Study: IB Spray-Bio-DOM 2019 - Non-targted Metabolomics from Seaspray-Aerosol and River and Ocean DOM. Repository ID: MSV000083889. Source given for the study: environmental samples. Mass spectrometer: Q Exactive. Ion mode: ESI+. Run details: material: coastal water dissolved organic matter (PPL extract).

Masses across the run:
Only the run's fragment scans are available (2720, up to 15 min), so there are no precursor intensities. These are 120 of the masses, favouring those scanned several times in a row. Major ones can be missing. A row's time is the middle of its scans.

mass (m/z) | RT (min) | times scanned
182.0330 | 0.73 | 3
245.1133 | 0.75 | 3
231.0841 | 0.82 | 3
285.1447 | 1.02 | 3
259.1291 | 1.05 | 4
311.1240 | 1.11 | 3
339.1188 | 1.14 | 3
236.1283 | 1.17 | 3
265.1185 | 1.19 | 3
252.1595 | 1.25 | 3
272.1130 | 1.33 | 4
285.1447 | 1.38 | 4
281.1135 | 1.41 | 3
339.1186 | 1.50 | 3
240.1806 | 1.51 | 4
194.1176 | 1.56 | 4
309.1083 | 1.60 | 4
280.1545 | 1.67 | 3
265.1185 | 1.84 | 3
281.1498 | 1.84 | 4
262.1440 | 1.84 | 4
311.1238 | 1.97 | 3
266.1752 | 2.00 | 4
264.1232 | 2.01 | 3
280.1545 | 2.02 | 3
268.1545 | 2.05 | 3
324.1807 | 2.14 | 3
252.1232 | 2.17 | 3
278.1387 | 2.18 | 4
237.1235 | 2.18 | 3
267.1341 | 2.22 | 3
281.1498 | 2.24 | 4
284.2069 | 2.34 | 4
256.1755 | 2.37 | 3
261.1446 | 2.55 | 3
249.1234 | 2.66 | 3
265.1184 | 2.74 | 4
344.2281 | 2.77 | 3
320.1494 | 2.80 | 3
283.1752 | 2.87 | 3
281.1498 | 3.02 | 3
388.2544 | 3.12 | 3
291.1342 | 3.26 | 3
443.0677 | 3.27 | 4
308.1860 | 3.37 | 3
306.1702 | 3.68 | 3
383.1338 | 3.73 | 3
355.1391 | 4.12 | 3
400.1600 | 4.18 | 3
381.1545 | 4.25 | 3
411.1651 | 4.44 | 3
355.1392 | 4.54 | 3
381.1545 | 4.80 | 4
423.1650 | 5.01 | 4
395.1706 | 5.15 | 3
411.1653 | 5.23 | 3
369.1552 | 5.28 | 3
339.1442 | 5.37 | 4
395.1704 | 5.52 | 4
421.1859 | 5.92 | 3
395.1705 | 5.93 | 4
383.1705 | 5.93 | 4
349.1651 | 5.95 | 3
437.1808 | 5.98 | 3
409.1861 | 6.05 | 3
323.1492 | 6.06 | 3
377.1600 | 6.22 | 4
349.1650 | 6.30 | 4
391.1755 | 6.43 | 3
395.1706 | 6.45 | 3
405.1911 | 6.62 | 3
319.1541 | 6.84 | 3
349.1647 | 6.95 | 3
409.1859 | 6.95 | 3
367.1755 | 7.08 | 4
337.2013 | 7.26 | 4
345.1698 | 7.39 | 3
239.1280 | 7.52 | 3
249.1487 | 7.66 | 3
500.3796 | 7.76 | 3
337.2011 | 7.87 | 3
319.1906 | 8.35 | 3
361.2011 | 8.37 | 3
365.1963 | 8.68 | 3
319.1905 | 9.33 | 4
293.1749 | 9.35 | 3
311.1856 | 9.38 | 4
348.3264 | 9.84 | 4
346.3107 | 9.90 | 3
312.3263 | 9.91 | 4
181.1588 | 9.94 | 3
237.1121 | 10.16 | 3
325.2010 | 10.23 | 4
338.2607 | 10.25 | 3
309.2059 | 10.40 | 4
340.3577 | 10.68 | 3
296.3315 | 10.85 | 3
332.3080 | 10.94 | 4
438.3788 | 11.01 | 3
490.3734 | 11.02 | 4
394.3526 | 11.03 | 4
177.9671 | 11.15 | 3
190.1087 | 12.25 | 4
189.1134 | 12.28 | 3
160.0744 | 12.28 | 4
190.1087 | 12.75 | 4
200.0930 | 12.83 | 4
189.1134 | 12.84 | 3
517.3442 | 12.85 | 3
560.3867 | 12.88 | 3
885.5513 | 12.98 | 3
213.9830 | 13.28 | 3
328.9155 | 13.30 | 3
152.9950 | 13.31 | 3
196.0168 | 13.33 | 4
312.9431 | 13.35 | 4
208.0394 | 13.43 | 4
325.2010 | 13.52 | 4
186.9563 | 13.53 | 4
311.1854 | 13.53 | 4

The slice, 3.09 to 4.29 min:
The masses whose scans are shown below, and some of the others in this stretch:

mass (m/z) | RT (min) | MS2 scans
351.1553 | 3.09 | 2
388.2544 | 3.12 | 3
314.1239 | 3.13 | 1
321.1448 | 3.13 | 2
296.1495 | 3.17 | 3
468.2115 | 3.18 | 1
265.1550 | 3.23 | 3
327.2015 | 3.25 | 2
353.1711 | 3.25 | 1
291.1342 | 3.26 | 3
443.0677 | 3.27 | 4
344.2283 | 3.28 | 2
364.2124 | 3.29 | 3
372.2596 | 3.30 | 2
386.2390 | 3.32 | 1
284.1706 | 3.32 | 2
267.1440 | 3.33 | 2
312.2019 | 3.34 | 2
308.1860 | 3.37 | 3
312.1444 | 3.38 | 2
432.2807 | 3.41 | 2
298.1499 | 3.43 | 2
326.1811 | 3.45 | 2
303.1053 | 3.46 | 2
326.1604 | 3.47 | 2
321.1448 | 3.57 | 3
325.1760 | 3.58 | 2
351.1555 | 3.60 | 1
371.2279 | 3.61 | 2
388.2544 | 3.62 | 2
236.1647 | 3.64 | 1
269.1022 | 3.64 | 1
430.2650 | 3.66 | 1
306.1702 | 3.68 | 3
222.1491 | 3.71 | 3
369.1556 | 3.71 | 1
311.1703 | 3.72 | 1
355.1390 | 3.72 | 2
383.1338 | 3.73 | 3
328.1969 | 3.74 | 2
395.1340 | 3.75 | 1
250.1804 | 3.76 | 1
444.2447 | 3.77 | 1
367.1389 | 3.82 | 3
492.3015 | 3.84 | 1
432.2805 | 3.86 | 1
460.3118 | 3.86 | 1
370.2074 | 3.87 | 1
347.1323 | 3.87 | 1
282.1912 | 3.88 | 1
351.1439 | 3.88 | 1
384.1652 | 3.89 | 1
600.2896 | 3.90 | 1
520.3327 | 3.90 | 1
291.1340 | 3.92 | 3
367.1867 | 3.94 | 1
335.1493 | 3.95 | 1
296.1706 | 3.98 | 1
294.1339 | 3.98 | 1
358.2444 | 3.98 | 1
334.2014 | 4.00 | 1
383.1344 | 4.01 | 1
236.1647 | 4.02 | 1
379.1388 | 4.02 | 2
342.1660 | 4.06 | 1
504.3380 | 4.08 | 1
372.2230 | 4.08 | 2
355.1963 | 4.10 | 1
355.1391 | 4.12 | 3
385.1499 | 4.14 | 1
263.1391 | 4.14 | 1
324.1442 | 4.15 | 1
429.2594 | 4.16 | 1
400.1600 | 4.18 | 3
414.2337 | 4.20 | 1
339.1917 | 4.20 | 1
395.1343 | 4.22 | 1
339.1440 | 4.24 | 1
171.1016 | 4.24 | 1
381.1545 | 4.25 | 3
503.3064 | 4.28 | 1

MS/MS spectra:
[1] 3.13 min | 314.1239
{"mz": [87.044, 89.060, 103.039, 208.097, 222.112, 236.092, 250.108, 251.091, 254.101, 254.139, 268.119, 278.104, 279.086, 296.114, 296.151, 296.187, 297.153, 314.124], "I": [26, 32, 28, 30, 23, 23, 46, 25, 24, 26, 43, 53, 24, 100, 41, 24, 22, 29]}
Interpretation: Ion C14H20NO7+, likely [M+H]+ of C14H19NO7; structure open.
Assigned peaks: 314.124 = C14H20NO7+ precursor | 296.114 = C14H18NO6+ loss of H2O | 279.086 = C14H15O6+ loss of H2O + NH3 | 268.119 = C13H18NO5+ loss of CH2O2 | 250.108 = C13H16NO4+ loss of CH2O2 + H2O | 236.092 = C12H14NO4+ loss of C2H6O3 | 208.097 = C11H14NO3+ loss of C3H6O4 | 103.039 = C4H7O3+ | 89.060 = C4H9O2+ | 87.044 = C4H7O2+

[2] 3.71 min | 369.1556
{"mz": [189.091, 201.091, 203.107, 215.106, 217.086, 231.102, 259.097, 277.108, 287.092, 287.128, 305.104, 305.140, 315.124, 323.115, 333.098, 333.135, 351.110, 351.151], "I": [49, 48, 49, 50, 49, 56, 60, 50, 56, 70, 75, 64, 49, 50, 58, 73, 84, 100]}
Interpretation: Ion C18H25O8+, likely [M+H]+ of C18H24O8; structure open.
Assigned peaks: 315.124 = C18H19O5+ loss of 3 H2O | 287.128 = C17H19O4+ | 287.092 = C16H15O5+ | 259.097 = C15H15O4+ | 231.102 = C14H15O3+ loss of C4H10O5 | 217.086 = C13H13O3+ loss of C5H12O5 | 215.106 = C14H15O2+ loss of C4H10O6 | 203.107 = C13H15O2+ loss of C5H10O6 | 201.091 = C13H13O2+ loss of C5H12O6 | 189.091 = C12H13O2+ loss of C6H12O6

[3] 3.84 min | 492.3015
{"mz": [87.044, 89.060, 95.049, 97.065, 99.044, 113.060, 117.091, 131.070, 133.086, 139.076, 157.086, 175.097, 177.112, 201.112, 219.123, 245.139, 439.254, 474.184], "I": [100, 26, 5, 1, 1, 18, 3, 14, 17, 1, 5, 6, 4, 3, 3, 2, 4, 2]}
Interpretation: [M+NH4]+ of C20H42O12; a weak lead is OCCOCCOCCOCCOCCOOCCOCCOCCOCCOCCO or something close to it. Likely class: Organooxygen compounds.
Assigned peaks: 177.112 = C8H17O4+ | 175.097 = C8H15O4+ | 157.086 = C8H13O3+ | 133.086 = C6H13O3+ | 131.070 = C6H11O3+ | 113.060 = C6H9O2+ | 95.049 = C6H7O+ | 89.060 = C4H9O2+ | 87.044 = C4H7O2+
Chance of each structure for C20H42O12 [M+NH4]+: OCCOCCOCCOCCOCCOOCCOCCOCCOCCOCCO, p=0.20 | something else, p=0.80

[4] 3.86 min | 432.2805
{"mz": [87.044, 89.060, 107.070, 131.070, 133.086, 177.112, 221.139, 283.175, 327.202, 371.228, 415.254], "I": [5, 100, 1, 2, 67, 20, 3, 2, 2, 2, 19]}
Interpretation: Likely Nonaethylene glycol, OCCOCCOCCOCCOCCOCCOCCOCCOCCO (C18H38O10, [M+NH4]+). Likely class: Organooxygen compounds.
Assigned peaks: 415.254 = C18H39O10+ loss of NH3 | 177.112 = C8H17O4+ (*CCOCCOCCOCCO) | 133.086 = C6H13O3+ (*CCOCCOCCO) | 89.060 = C4H9O2+ (*CCOCCO) | 87.044 = C4H7O2+
Chance of each structure for C18H38O10 [M+NH4]+: Nonaethylene glycol, OCCOCCOCCOCCOCCOCCOCCOCCOCCO, p=0.72 | something else, p=0.28

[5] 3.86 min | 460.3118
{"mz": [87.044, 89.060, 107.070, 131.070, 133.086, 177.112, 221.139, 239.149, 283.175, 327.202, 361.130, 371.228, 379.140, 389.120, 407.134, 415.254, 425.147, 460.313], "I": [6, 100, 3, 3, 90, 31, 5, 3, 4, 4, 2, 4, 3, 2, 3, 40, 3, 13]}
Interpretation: Tentatively PEG-10EO, CCOCCOCCOCCOCCOCCOCCOCCOCCOCCO (C20H42O10, [M+NH4]+). Likely class: Organooxygen compounds.
Assigned peaks: 460.313 = C20H46NO10+ precursor | 415.254 = C18H39O10+ loss of C2H7N | 283.175 = C12H27O7+ loss of C8H19NO3 | 221.139 = C10H21O5+ | 177.112 = C8H17O4+ | 133.086 = C6H13O3+ | 89.060 = C4H9O2+ | 87.044 = C4H7O2+
Chance of each structure for C20H42O10 [M+NH4]+: PEG-10EO, CCOCCOCCOCCOCCOCCOCCOCCOCCOCCO, p=0.54 | something else, p=0.46

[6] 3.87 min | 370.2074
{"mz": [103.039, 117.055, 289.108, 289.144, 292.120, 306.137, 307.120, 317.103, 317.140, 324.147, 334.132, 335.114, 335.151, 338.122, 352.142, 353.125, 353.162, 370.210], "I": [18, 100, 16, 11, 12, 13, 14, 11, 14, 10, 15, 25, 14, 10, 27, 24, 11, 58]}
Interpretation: Low-mass fragments fit 117.055 C5H9O3+, 103.039 C4H7O3+. No formula scored well. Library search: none.

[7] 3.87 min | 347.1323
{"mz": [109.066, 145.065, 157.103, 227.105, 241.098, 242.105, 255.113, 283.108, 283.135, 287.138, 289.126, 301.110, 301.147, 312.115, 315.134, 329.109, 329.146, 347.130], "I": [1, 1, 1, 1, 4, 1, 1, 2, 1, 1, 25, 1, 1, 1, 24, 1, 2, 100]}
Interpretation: Ion formula probably C13H24NaO9+. This ion alone may not settle the call.

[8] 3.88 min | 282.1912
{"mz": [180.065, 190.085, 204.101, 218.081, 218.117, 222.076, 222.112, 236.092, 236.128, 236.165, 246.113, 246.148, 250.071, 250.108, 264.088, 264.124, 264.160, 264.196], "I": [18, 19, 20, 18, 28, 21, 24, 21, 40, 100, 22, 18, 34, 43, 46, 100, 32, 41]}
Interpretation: The ion is C12H28NO6+. A better scan would help confirm this.

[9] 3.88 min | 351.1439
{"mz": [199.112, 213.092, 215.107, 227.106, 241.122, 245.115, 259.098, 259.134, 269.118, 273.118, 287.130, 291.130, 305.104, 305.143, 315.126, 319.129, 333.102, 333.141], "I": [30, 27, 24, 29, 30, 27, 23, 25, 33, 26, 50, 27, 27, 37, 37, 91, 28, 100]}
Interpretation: Ion C18H23O7+, likely [M+H]+ of C18H22O7; structure open.

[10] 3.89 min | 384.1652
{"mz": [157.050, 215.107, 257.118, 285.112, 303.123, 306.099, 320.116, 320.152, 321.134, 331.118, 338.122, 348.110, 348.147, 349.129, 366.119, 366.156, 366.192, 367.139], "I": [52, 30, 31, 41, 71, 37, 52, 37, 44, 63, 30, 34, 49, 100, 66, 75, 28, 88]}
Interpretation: Neutral losses: NH3 to 367.139, H2O + NH3 to 349.129. Low-mass fragments fit 157.050 C7H9O4+. No formula scored well. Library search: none.

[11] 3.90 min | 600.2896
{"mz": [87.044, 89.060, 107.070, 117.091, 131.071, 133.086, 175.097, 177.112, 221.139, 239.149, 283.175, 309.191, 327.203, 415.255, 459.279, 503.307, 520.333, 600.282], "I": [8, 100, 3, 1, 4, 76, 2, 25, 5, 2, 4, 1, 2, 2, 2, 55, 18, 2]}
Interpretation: Tentatively O=S(=O)(O)OCCOCCOCCOCCOCCOCCOCCOCCOCCOCCOCCO (C22H46O15S, [M+NH4]+).
Assigned peaks: 503.307 = C22H47O12+ loss of H3NO3S | 221.139 = C10H21O5+ | 177.112 = C8H17O4+ | 133.086 = C6H13O3+ | 89.060 = C4H9O2+ | 87.044 = C4H7O2+
Chance of each structure for C22H46O15S [M+NH4]+: O=S(=O)(O)OCCOCCOCCOCCOCCOCCOCCOCCOCCOCCOCCO, p=0.67 | something else, p=0.33

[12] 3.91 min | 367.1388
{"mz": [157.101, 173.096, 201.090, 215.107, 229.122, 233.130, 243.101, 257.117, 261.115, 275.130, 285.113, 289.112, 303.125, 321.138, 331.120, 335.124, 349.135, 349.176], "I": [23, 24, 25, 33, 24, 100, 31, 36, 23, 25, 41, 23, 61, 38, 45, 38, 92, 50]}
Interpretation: Ion C18H23O8+, likely [M+H]+ of C18H22O8; structure open.

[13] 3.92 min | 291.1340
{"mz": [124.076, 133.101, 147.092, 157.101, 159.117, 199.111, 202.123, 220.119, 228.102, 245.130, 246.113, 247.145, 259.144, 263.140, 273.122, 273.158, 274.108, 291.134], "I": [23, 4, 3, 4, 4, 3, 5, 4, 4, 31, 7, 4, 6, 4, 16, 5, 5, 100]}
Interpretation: The ion is C15H19N2O4+.
Assigned peaks: 291.134 = C15H19N2O4+ precursor | 274.108 = C15H16NO4+ loss of NH3 | 263.140 = C14H19N2O3+ loss of CO | 246.113 = C14H16NO3+ loss of CH3NO | 228.102 = C14H14NO2+ loss of CH5NO2 | 202.123 = C13H16NO+ loss of C2H3NO3 | 199.111 = C14H15O+ loss of CH4N2O3 | 159.117 = C12H15+ loss of C3H4N2O4 | 157.101 = C12H13+ loss of C3H6N2O4 | 147.092 = C9H11N2+ loss of C6H8O4 | 133.101 = C10H13+ loss of C5H6N2O4 | 124.076 = C7H10NO+ loss of C8H9NO3

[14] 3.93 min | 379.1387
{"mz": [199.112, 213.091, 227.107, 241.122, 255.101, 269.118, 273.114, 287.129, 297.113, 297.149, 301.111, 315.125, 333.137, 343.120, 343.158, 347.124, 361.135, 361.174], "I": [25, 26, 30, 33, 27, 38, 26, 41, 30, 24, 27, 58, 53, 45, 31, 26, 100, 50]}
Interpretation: Ion formula probably C19H23O8+. May be an in-source fragment.

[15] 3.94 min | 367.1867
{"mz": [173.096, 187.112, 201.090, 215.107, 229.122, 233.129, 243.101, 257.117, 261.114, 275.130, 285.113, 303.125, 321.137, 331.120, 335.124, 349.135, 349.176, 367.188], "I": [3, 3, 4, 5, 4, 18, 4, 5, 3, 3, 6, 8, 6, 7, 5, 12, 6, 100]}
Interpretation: Ion formula probably C18H27N2O6+. This spectrum alone may not be enough to confirm it.
Assigned peaks: 367.188 = C18H27N2O6+ precursor | 349.176 = C18H25N2O5+ loss of H2O | 285.113 = C17H17O4+ | 257.117 = C16H17O3+ | 243.101 = C15H15O3+ | 233.129 = C13H17N2O2+ loss of C5H10O4 | 229.122 = C15H17O2+ loss of C3H10N2O4 | 215.107 = C14H15O2+ loss of C4H12N2O4 | 187.112 = C13H15O+ loss of C5H12N2O5 | 173.096 = C12H13O+ loss of C6H14N2O5

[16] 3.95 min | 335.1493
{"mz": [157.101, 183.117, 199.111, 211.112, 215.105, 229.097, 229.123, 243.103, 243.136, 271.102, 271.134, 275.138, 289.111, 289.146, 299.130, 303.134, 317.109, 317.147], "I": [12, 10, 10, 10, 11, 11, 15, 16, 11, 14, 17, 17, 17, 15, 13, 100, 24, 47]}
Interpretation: Ion C18H23O6+, likely [M+H]+ of C18H22O6; structure open.

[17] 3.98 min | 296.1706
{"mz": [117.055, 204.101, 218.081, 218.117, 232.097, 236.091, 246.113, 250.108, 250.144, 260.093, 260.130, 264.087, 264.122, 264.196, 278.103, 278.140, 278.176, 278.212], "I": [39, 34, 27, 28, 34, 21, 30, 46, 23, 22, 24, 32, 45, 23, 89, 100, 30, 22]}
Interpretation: The ion is C12H26NO7+. A better scan would help confirm this.

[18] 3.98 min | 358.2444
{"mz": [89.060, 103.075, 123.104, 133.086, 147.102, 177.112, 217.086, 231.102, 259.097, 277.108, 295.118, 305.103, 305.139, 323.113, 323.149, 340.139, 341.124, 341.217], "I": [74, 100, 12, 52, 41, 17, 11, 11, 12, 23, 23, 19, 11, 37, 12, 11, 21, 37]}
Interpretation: [M+NH4]+ of C15H32O8; a weak lead is COCCOCCOCCOCCOCCOCCOCCO or something close to it. Likely class: Organooxygen compounds.
Assigned peaks: 341.217 = C15H33O8+ loss of NH3 | 177.112 = C8H17O4+ | 147.102 = C7H15O3+ | 133.086 = C6H13O3+ | 103.075 = C5H11O2+ | 89.060 = C4H9O2+
Chance of each structure for C15H32O8 [M+NH4]+: COCCOCCOCCOCCOCCOCCOCCO, p=0.40 | something else, p=0.60

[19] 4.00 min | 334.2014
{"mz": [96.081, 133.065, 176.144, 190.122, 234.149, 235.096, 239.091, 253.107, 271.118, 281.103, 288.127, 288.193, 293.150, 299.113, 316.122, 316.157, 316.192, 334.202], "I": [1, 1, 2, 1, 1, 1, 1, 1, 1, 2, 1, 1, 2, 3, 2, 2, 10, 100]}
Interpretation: Ion C19H28NO4+, likely [M+H]+ of C19H27NO4; structure open.

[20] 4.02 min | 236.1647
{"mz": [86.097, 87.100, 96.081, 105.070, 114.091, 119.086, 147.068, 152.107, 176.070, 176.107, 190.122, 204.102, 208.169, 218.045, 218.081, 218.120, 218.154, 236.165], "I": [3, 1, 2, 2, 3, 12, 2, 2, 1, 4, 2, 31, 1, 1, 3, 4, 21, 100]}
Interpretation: The ion is C14H22NO2+.
Assigned peaks: 236.165 = C14H22NO2+ precursor | 218.154 = C14H20NO+ loss of H2O | 190.122 = C12H16NO+ loss of C2H6O | 176.107 = C11H14NO+ loss of C3H8O | 152.107 = C9H14NO+ loss of C5H8O | 119.086 = C9H11+ loss of C5H11NO2 | 114.091 = C6H12NO+ loss of C8H10O | 105.070 = C8H9+ loss of C6H13NO2 | 96.081 = C6H10N+ loss of C8H12O2 | 86.097 = C5H12N+ loss of C9H10O2

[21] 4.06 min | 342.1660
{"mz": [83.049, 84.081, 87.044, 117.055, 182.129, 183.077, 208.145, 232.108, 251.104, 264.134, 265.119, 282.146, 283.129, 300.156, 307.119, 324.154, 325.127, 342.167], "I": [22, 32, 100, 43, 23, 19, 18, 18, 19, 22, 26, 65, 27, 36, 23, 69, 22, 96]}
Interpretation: Ion formula probably C15H24N3O6+.
Assigned peaks: 342.167 = C15H24N3O6+ precursor | 300.156 = C13H22N3O5+ loss of C2H2O | 283.129 = C13H19N2O5+ loss of C2H5NO | 282.146 = C13H20N3O4+ loss of C2H4O2 | 265.119 = C13H17N2O4+ loss of C2H7NO2 | 264.134 = C13H18N3O3+ loss of C2H6O3 | 232.108 = C12H14N3O2+ | 208.145 = C11H18N3O+ loss of C4H6O5 | 183.077 = C8H11N2O3+ loss of C7H13NO3 | 182.129 = C9H16N3O+ loss of C6H8O5 | 117.055 = C5H9O3+ | 87.044 = C4H7O2+ | 84.081 = C5H10N+ | 83.049 = C5H7O+

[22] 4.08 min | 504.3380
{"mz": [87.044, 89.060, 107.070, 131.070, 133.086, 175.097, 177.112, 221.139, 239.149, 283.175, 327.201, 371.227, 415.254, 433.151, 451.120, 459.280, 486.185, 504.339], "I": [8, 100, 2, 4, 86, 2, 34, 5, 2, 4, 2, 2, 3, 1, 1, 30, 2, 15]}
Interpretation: Tentatively CCOCCOCCOCCOCCOCCOCCOCCOCCOCCOCCO (C22H46O11, [M+NH4]+). Likely class: Organooxygen compounds.
Assigned peaks: 504.339 = C22H50NO11+ precursor | 459.280 = C20H43O11+ loss of C2H7N | 221.139 = C10H21O5+ | 177.112 = C8H17O4+ | 133.086 = C6H13O3+ | 131.070 = C6H11O3+ | 89.060 = C4H9O2+ | 87.044 = C4H7O2+
Chance of each structure for C22H46O11 [M+NH4]+: CCOCCOCCOCCOCCOCCOCCOCCOCCOCCOCCO, p=0.64 | OCCOCCOCCOCCOCCCCOCCOCCOCCOCCOCCO, p=0.03 | something else, p=0.33

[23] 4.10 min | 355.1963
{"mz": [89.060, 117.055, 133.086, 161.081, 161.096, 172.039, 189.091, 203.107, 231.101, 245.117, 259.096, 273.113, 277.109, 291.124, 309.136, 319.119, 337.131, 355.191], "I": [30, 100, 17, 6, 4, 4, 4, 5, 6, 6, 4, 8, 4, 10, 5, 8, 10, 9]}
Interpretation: [M+H]+ of C15H30O9; a weak lead is COC(=O)COCCOCCOCCOCCOCCOCCO or something close to it. Likely class: Carboxylic acids and derivatives.
Assigned peaks: 189.091 = C12H13O2+ | 161.081 = C7H13O4+ loss of C8H18O5 | 133.086 = C6H13O3+ | 117.055 = C5H9O3+ | 89.060 = C4H9O2+
Chance of each structure for C15H30O9 [M+H]+: COC(=O)COCCOCCOCCOCCOCCOCCO, p=0.27 | something else, p=0.73

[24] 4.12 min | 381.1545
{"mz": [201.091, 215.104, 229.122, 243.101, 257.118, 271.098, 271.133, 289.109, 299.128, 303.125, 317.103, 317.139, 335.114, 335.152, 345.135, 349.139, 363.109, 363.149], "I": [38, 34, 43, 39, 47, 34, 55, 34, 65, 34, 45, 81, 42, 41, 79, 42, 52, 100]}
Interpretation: Ion C19H25O8+, likely [M+H]+ of C19H24O8; structure open.
Assigned peaks: 335.114 = C17H19O7+ loss of C2H6O | 317.139 = C18H21O5+ loss of CH2O2 + H2O | 317.103 = C17H17O6+ | 299.128 = C18H19O4+ | 271.133 = C17H19O3+ loss of C2H6O5 | 257.118 = C16H17O3+ loss of C3H8O5 | 243.101 = C15H15O3+ loss of C4H10O5 | 229.122 = C15H17O2+ loss of C4H8O6 | 201.091 = C13H13O2+ loss of C6H12O6

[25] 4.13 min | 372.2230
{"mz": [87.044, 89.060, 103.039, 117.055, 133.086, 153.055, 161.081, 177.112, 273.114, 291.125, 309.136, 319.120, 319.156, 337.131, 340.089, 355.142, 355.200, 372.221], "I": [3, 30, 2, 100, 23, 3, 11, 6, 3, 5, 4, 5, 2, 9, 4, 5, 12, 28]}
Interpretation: Elutes with scan 23, and the two masses fit one molecule, C15H30O9, as [M+H]+ there and [M+NH4]+ here. [M+NH4]+ of C15H30O9; a weak lead is COC(=O)COCCOCCOCCOCCOCCOCCO or something close to it. Likely class: Carboxylic acids and derivatives.
Assigned peaks: 372.221 = C15H34NO9+ precursor | 177.112 = C8H17O4+ loss of C7H17NO5 | 161.081 = C7H13O4+ | 133.086 = C6H13O3+ | 117.055 = C5H9O3+ | 89.060 = C4H9O2+
Chance of each structure for C15H30O9 [M+NH4]+: COC(=O)COCCOCCOCCOCCOCCOCCO, p=0.17 | O=C(O)CCOCCOCCOCCOCCOCCOCCO, p=0.04 | something else, p=0.79

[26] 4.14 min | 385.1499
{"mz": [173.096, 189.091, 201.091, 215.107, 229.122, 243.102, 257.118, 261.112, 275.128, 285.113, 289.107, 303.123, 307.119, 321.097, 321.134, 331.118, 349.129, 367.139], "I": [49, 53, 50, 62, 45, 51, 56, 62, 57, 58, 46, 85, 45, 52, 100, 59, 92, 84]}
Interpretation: Ion C18H25O9+, likely [M+H]+ of C18H24O9; structure open.
Assigned peaks: 367.139 = C18H23O8+ loss of H2O | 349.129 = C18H21O7+ loss of 2 H2O | 331.118 = C18H19O6+ loss of 3 H2O | 321.134 = C17H21O6+ loss of CH2O2 + H2O | 321.097 = C16H17O7+ | 303.123 = C17H19O5+ | 289.107 = C16H17O5+ | 285.113 = C17H17O4+ | 275.128 = C16H19O4+ loss of C2H6O5 | 261.112 = C15H17O4+ loss of C3H8O5 | 257.118 = C16H17O3+ | 243.102 = C15H15O3+ | 229.122 = C15H17O2+ loss of C3H8O7 | 215.107 = C14H15O2+ loss of C4H10O7 | 201.091 = C13H13O2+ loss of C5H12O7 | 189.091 = C12H13O2+ loss of C6H12O7 | 173.096 = C12H13O+

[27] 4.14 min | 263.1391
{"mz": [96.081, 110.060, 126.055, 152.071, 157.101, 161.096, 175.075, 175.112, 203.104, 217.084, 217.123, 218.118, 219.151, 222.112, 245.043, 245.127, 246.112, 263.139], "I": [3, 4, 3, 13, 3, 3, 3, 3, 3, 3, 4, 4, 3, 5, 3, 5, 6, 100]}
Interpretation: The ion is C14H19N2O3+. A better scan would help confirm this.
Assigned peaks: 263.139 = C14H19N2O3+ precursor | 246.112 = C14H16NO3+ loss of NH3 | 222.112 = C12H16NO3+ loss of C2H3N | 218.118 = C13H16NO2+ loss of CH3NO | 175.112 = C12H15O+ loss of C2H4N2O2 | 175.075 = C11H11O2+ loss of C3H8N2O | 161.096 = C11H13O+ loss of C3H6N2O2 | 157.101 = C12H13+ loss of C2H6N2O3 | 152.071 = C8H10NO2+ loss of C6H9NO | 126.055 = C6H8NO2+ loss of C8H11NO | 110.060 = C6H8NO+ loss of C8H11NO2 | 96.081 = C6H10N+ loss of C8H9NO3

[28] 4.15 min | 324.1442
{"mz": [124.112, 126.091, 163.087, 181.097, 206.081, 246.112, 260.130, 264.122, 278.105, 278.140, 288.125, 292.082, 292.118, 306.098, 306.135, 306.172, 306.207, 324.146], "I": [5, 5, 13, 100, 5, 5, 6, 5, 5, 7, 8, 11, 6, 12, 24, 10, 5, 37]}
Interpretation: The ion is C16H22NO6+. A better scan would help confirm this.

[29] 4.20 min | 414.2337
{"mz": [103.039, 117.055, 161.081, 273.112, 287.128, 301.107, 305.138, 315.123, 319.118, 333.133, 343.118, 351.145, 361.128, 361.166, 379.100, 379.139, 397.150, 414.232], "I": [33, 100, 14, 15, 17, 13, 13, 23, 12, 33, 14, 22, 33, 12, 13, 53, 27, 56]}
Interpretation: The ion is C17H36NO10+. A better scan would help confirm this. Some main peaks are unassigned, so the spectrum may be mixed.

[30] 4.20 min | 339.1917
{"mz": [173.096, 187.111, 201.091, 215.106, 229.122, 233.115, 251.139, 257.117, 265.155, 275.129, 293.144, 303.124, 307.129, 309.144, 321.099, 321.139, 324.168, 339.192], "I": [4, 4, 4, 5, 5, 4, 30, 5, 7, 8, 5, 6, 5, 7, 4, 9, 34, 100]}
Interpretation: Ion formula probably C17H27N2O5+. A better scan would help confirm this.
Assigned peaks: 339.192 = C17H27N2O5+ precursor | 324.168 = C16H24N2O5+• | 309.144 = C15H21N2O5+ loss of C2H6 | 275.129 = C16H19O4+ | 265.155 = C14H21N2O3+ loss of C3H6O2 | 257.117 = C16H17O3+ | 251.139 = C13H19N2O3+ loss of C4H8O2 | 229.122 = C15H17O2+ | 215.106 = C14H15O2+ | 187.111 = C13H15O+ loss of C4H12N2O4 | 173.096 = C12H13O+ loss of C5H14N2O4

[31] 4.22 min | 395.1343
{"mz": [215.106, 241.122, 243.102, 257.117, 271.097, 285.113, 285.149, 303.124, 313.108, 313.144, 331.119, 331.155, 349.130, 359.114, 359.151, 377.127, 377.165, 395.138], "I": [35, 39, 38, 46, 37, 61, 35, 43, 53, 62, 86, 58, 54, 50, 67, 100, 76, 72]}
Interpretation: Ion C19H23O9+, likely [M+H]+ of C19H22O9; structure open.
Assigned peaks: 395.138 = C19H23O9+ precursor | 359.114 = C19H19O7+ loss of 2 H2O | 331.119 = C18H19O6+ loss of CH2O2 + H2O | 313.108 = C18H17O5+ | 285.113 = C17H17O4+ loss of C2H6O5 | 271.097 = C16H15O4+ loss of C3H8O5 | 257.117 = C16H17O3+ loss of C3H6O6 | 243.102 = C15H15O3+ loss of C4H8O6 | 241.122 = C16H17O2+ loss of C3H6O7 | 215.106 = C14H15O2+ loss of C5H8O7

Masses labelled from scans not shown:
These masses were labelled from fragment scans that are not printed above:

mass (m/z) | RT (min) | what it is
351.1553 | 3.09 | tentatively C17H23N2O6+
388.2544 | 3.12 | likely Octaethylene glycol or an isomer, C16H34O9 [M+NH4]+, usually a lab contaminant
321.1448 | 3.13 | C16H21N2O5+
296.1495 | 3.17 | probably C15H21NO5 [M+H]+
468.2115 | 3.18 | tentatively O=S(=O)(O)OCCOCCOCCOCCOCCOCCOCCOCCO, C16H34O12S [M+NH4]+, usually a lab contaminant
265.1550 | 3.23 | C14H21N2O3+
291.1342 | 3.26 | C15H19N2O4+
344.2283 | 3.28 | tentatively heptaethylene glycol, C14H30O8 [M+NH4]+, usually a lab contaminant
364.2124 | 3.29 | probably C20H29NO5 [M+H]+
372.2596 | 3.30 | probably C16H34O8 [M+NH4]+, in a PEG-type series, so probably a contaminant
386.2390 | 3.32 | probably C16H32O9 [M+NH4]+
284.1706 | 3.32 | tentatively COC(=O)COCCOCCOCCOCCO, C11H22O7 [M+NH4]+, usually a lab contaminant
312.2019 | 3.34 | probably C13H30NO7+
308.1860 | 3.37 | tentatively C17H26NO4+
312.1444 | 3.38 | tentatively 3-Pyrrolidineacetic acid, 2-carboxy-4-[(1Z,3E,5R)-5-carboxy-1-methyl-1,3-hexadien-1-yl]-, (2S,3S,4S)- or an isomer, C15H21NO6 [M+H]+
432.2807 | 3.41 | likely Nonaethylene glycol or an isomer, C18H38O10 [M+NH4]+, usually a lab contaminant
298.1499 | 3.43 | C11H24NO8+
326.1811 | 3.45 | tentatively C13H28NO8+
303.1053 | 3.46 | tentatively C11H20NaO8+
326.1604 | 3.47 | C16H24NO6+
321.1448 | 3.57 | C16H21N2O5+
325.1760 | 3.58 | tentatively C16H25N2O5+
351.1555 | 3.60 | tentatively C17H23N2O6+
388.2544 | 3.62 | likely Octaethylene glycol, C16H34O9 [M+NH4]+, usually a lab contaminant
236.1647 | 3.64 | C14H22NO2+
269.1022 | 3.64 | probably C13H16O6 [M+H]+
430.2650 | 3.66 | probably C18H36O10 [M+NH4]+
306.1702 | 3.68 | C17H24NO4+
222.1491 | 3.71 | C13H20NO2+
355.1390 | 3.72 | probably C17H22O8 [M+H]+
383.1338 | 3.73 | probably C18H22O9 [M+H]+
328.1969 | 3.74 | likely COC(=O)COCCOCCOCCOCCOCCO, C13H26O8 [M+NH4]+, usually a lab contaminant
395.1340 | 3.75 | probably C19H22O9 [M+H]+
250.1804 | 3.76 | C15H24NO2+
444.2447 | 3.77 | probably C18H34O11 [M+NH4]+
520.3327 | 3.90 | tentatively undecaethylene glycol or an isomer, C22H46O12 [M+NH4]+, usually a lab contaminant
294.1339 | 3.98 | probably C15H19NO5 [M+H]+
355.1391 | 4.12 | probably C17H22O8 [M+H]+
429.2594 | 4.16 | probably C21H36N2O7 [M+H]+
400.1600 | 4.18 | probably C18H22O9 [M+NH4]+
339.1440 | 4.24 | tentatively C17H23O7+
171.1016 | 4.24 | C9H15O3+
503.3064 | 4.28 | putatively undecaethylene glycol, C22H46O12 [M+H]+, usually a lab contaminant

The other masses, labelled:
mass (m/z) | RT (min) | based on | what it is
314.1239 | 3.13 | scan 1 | probably C14H19NO7 [M+H]+
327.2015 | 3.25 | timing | probably [M+H]+ of the molecule that gives 344.2283 (tentatively heptaethylene glycol), usually a lab contaminant
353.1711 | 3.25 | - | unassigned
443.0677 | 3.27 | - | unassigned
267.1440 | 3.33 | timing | probably [M+H]+ of the molecule that gives 284.1706 (tentatively COC(=O)COCCOCCOCCOCCO), usually a lab contaminant
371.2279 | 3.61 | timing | probably [M+H]+ of the molecule that gives 388.2544 (likely Octaethylene glycol), usually a lab contaminant
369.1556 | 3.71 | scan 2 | probably C18H24O8 [M+H]+
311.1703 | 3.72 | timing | probably [M+H]+ of the molecule that gives 328.1969 (likely COC(=O)COCCOCCOCCOCCOCCO), usually a lab contaminant
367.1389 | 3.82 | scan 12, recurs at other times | probably C18H22O8 [M+H]+ (perhaps background, or a peak's tail)
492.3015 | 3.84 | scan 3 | tentatively OCCOCCOCCOCCOCCOOCCOCCOCCOCCOCCO or an isomer, C20H42O12 [M+NH4]+, usually a lab contaminant
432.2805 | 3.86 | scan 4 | likely Nonaethylene glycol, C18H38O10 [M+NH4]+, usually a lab contaminant
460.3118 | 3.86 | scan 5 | tentatively PEG-10EO, C20H42O10 [M+NH4]+, usually a lab contaminant
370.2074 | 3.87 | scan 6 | unassigned
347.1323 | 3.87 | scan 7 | tentatively C13H24NaO9+
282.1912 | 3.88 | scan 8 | probably C12H28NO6+
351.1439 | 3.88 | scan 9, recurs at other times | probably C18H22O7 [M+H]+ (perhaps background, or a peak's tail)
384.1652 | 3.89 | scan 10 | unassigned
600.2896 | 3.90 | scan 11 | tentatively O=S(=O)(O)OCCOCCOCCOCCOCCOCCOCCOCCOCCOCCOCCO, C22H46O15S [M+NH4]+, usually a lab contaminant
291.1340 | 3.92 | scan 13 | C15H19N2O4+
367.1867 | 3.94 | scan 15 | tentatively C18H27N2O6+
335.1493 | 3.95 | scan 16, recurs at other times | probably C18H22O6 [M+H]+ (perhaps background, or a peak's tail)
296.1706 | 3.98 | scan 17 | probably C12H26NO7+
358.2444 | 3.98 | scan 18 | tentatively COCCOCCOCCOCCOCCOCCOCCO or an isomer, C15H32O8 [M+NH4]+, usually a lab contaminant
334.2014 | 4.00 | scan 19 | probably C19H27NO4 [M+H]+
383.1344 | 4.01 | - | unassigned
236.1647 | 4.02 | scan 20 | C14H22NO2+
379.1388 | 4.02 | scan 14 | tentatively C19H23O8+
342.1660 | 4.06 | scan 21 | tentatively C15H24N3O6+
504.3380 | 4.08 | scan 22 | tentatively CCOCCOCCOCCOCCOCCOCCOCCOCCOCCOCCO, C22H46O11 [M+NH4]+, usually a lab contaminant
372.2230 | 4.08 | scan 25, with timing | probably [M+NH4]+ of the molecule that gives 355.1963 (tentatively COC(=O)COCCOCCOCCOCCOCCOCCO or an isomer), usually a lab contaminant
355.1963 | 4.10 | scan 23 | tentatively COC(=O)COCCOCCOCCOCCOCCOCCO or an isomer, C15H30O9 [M+H]+, usually a lab contaminant
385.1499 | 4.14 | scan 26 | probably C18H24O9 [M+H]+
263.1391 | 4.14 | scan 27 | probably C14H19N2O3+
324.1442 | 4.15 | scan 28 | probably C16H22NO6+
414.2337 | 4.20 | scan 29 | probably C17H36NO10+ (the spectrum may be mixed)
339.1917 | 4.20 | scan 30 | tentatively C17H27N2O5+
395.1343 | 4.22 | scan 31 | probably C19H22O9 [M+H]+
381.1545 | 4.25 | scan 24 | probably C19H24O8 [M+H]+

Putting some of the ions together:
- At 3.28 min, 2 masses probably come from one molecule, tentatively heptaethylene glycol (C14H30O8), usually a lab contaminant: 344.2283 [M+NH4]+ and 327.2015 [M+H]+.
- At 3.32 min, 2 masses probably come from one molecule, tentatively COC(=O)COCCOCCOCCOCCO (C11H22O7), usually a lab contaminant: 284.1706 [M+NH4]+ and 267.1440 [M+H]+.
- At 3.62 min, 2 masses probably come from one molecule, likely Octaethylene glycol (C16H34O9), usually a lab contaminant: 388.2544 [M+NH4]+ and 371.2279 [M+H]+.
- At 3.74 min, 2 masses probably come from one molecule, likely COC(=O)COCCOCCOCCOCCOCCO (C13H26O8), usually a lab contaminant: 328.1969 [M+NH4]+ and 311.1703 [M+H]+.
- At 4.10 min, 2 masses probably come from one molecule, tentatively COC(=O)COCCOCCOCCOCCOCCOCCO or an isomer (C15H30O9), usually a lab contaminant: 355.1963 [M+H]+ and 372.2230 [M+NH4]+.